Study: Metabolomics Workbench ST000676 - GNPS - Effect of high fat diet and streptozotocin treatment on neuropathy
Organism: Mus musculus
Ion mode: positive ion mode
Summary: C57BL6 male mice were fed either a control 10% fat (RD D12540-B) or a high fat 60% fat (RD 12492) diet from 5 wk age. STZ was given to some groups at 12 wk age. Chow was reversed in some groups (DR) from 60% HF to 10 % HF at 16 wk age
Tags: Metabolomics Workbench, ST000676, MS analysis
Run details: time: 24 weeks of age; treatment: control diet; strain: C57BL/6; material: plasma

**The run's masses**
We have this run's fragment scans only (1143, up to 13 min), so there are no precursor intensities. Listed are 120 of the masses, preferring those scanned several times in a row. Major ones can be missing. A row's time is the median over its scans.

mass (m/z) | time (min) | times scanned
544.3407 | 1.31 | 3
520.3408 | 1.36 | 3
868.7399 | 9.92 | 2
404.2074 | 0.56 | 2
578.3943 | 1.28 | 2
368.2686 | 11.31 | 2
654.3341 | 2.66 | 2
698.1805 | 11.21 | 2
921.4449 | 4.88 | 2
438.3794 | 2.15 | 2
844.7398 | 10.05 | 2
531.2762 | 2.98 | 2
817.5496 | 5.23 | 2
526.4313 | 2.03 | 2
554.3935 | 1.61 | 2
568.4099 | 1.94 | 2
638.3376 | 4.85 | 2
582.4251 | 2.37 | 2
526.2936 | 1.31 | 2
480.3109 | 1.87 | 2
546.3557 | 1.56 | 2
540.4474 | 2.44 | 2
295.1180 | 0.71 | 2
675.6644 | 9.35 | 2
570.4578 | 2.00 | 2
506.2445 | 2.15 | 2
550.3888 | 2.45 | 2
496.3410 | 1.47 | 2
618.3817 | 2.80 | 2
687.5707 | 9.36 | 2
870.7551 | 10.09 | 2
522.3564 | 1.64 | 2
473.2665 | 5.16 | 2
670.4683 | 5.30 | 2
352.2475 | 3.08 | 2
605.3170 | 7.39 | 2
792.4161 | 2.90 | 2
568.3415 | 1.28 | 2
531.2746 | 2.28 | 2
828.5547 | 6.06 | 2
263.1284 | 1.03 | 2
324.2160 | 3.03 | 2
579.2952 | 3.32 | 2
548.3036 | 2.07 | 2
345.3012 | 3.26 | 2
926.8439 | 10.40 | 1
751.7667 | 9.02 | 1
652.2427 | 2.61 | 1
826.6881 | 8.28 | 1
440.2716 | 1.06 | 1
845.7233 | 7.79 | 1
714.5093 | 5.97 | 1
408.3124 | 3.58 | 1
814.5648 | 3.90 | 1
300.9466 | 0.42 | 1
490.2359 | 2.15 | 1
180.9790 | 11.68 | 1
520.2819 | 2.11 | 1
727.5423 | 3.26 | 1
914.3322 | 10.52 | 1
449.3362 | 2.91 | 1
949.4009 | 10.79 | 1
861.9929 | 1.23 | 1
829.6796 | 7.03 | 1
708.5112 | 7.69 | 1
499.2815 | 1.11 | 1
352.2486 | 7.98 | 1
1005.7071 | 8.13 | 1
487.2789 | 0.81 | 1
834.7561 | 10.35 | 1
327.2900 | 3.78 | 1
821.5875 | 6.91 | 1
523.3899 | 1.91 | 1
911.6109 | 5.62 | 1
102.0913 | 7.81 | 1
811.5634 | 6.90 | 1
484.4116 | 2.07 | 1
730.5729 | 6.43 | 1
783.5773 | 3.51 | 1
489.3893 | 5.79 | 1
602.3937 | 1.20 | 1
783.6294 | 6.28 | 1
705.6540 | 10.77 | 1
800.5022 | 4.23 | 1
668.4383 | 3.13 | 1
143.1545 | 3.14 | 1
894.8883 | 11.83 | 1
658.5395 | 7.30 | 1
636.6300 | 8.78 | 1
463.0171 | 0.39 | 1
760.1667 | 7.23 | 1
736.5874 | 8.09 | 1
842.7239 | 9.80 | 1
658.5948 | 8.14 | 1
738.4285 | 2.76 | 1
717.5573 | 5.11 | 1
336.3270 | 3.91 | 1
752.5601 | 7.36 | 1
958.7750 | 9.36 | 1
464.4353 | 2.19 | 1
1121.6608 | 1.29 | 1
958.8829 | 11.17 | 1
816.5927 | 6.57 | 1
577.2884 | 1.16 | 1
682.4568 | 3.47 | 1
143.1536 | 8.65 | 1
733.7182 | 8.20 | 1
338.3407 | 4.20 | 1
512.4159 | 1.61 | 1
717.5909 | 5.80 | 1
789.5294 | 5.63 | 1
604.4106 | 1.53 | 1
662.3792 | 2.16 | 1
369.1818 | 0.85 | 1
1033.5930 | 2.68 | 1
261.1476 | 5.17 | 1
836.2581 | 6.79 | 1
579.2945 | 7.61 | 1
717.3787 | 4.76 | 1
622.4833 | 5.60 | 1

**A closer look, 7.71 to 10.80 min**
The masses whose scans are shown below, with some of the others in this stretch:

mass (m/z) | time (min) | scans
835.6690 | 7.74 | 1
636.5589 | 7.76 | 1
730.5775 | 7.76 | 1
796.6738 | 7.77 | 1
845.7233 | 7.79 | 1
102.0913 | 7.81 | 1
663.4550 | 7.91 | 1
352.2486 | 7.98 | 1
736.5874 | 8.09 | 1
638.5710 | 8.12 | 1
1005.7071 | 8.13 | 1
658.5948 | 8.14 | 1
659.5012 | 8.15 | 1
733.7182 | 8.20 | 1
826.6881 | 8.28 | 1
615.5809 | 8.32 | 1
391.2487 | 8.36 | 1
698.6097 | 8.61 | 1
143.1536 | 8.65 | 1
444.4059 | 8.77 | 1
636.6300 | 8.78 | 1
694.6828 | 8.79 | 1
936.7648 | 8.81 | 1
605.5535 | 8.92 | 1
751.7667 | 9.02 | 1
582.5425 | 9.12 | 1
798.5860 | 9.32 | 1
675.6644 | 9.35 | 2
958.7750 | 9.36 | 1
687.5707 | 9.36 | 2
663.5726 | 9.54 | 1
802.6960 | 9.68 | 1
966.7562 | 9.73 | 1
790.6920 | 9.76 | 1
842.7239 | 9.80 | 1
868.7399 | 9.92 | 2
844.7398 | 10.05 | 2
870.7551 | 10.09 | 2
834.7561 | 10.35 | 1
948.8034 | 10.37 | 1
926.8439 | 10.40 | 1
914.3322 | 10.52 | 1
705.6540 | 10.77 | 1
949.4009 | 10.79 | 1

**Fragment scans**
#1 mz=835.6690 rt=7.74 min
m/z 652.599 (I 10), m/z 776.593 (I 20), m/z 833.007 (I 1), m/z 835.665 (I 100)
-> Lipid SM 42:2;O2 (C47H93N2O6P, [M+Na]+); chains and positions are not fixed.
Assigned peaks:
  835.665: C47H93N2NaO6P+ precursor
  776.593: C44H84NNaO6P+

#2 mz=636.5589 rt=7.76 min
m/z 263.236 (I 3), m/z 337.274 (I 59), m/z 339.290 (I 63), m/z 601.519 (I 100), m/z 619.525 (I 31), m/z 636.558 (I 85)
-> Lipid: DG 18:1_18:2 (C39H70O5, [M+NH4]+).
Assigned peaks:
  636.558: C39H74NO5+ precursor
  619.525: C39H71O5+
  601.519: C39H69O4+
  339.290: C21H39O3+
  337.274: C21H37O3+

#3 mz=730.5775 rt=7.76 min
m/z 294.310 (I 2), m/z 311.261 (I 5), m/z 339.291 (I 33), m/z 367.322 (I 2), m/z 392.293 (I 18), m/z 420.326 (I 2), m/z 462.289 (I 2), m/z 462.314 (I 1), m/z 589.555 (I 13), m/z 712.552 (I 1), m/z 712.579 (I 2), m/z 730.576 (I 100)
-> C41H81NO7P+; most likely C41H80NO7P as [M+H]+. No structure assigned. Class: Glycerophospholipids.
Assigned peaks:
  730.576: C41H81NO7P+ precursor
  589.555: C39H73O3+
  311.261: C22H33N+•

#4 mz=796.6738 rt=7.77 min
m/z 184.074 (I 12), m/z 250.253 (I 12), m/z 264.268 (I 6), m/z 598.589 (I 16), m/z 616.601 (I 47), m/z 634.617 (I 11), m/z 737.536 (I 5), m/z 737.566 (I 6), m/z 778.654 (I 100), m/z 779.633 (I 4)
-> C47H90NO8+; most likely C47H89NO8 as [M+H]+. No structure assigned. Class: Sphingolipids.
Assigned peaks:
  778.654: C47H88NO7+
  616.601: C41H78NO2+
  598.589: C41H76NO+
  264.268: C18H34N+
  250.253: C17H32N+

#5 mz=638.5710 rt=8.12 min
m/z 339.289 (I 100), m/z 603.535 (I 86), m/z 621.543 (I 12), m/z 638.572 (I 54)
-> Lipid: DG 18:1_18:1 (C39H72O5, [M+NH4]+).
Assigned peaks:
  638.572: C39H76NO5+ precursor
  621.543: C39H73O5+
  603.535: C39H71O4+
  339.289: C21H39O3+

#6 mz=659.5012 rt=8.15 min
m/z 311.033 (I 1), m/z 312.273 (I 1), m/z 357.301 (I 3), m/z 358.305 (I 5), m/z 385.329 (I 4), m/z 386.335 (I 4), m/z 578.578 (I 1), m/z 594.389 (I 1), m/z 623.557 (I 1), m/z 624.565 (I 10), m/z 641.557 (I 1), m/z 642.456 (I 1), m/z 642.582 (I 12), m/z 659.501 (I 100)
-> Appears at about the same time as scan 5, and together they fit one molecule, C39H72O5, as [M+NH4]+ there and [M+K]+ here. So this ion is probably C39H72KO5+.

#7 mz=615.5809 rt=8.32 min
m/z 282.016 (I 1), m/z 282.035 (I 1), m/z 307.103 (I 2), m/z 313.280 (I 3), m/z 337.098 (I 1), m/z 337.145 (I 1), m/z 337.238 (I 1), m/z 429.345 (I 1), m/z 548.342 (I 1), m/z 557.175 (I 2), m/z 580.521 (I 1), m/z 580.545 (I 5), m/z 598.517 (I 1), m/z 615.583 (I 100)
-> Composition C38H76N2NaO2+; not identified further. Another ion of the same compound would help confirm this.

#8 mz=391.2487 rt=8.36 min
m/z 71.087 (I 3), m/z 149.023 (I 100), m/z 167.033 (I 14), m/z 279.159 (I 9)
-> Formula candidates: C23H35O5+, score 0.81. If right, neutral C23H34O5, [M+H]+. Assuming C23H35O5+: assigned ions: 279.159 C16H23O4+, 167.033 C8H7O4+, 149.023 C8H5O3+. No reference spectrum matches.

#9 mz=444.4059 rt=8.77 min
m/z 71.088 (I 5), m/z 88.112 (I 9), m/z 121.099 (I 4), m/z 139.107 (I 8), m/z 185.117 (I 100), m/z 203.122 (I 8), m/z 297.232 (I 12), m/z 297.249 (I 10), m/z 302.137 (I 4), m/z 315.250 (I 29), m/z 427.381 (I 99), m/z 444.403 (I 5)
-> Ion formula probably C26H54NO4+. Another ion of the same compound would help confirm this.

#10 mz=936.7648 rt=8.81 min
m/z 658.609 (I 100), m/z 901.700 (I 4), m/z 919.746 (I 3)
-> Ion formula probably C59H102NO7+.

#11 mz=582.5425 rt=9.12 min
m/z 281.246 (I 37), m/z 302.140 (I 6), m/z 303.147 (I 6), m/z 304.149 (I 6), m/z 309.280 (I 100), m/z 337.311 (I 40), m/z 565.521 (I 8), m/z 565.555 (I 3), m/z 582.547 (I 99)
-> C36H72NO4+; most likely C36H68O4 as [M+NH4]+. No structure assigned.
Assigned peaks:
  582.547: C36H72NO4+ precursor
  565.521: C36H69O4+
  337.311: C22H41O2+
  309.280: C20H37O2+
  281.246: C18H33O2+

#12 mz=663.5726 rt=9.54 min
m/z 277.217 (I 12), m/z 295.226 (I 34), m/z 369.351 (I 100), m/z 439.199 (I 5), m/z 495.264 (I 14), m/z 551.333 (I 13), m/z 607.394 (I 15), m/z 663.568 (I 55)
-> C45H75O3+; most likely C45H74O3 as [M+H]+. No structure assigned. Class: Steroids and steroid derivatives.
Assigned peaks:
  663.568: C45H75O3+ precursor
  369.351: C27H45+
  295.226: C18H31O3+
  277.217: C18H29O2+

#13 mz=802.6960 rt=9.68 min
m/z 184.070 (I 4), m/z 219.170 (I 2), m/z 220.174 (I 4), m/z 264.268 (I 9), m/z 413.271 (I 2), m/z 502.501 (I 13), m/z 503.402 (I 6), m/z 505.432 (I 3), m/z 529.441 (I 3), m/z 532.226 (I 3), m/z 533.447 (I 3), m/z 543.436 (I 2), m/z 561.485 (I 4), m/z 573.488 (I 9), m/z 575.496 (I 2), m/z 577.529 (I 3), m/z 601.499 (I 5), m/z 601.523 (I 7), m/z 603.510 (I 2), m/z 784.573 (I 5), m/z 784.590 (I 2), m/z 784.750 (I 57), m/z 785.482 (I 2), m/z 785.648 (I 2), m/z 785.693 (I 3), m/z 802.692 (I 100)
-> Ion formula probably C50H92NO6+. This scan alone may not settle the call.

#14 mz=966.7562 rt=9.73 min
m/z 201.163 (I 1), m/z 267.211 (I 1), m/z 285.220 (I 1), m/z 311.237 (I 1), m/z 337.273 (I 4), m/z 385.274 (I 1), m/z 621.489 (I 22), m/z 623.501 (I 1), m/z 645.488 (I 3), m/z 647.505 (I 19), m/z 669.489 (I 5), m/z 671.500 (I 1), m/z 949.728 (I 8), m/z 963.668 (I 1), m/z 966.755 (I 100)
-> Composition C63H100NO6+; not identified further. Class: Glycerolipids.
Assigned peaks:
  966.755: C63H100NO6+ precursor
  949.728: C63H97O6+
  669.489: C45H65O4+
  645.488: C43H65O4+
  623.501: C41H67O4+
  621.489: C41H65O4+
  337.273: C21H37O3+
  311.237: C22H31O+
  201.163: C15H21+

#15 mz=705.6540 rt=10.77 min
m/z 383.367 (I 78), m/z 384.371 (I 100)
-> Formula candidates: C44H85N2O4+, score 0.15. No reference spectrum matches.

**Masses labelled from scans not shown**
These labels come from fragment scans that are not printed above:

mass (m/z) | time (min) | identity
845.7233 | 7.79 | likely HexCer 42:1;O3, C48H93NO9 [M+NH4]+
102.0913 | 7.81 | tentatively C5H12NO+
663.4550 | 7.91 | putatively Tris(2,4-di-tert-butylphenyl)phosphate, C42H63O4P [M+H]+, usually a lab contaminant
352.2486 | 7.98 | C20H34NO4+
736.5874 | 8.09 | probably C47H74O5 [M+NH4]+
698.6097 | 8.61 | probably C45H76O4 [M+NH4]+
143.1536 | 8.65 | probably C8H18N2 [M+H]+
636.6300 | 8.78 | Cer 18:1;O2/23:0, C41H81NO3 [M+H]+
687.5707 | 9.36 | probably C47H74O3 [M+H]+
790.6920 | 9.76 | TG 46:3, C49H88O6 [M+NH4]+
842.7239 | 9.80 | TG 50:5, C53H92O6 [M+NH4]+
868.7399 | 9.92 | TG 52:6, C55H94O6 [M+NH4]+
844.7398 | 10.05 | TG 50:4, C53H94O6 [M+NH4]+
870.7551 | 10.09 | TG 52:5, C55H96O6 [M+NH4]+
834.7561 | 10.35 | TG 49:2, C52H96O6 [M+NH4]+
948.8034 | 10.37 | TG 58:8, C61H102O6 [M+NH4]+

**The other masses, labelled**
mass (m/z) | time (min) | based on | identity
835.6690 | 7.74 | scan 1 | SM 42:2;O2, C47H93N2O6P [M+Na]+
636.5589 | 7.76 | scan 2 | DG 18:1_18:2, C39H70O5 [M+NH4]+
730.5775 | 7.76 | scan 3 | probably C41H80NO7P [M+H]+
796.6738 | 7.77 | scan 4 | probably C47H89NO8 [M+H]+
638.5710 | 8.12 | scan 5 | DG 18:1_18:1, C39H72O5 [M+NH4]+
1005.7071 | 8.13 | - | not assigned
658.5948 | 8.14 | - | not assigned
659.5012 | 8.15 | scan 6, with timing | probably [M+K]+ of the molecule that gives 638.5710 (DG 18:1_18:1)
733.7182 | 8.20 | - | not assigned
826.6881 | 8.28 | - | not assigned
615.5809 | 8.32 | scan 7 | probably C38H76N2NaO2+
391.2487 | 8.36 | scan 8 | not assigned
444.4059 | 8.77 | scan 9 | tentatively C26H54NO4+
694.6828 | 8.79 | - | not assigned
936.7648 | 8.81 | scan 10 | tentatively C59H102NO7+
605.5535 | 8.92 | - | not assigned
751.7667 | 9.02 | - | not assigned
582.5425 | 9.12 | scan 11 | probably C36H68O4 [M+NH4]+
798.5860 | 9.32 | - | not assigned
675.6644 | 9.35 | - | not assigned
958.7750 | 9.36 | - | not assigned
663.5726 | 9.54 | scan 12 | probably C45H74O3 [M+H]+
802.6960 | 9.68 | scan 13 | tentatively C50H92NO6+
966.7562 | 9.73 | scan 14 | C63H100NO6+
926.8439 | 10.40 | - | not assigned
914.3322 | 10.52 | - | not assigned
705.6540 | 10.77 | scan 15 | not assigned
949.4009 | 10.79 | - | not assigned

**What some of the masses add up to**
- At 8.12 min, 2 masses probably come from one molecule, DG 18:1_18:1 (C39H72O5): 638.5710 [M+NH4]+ and 659.5012 [M+K]+.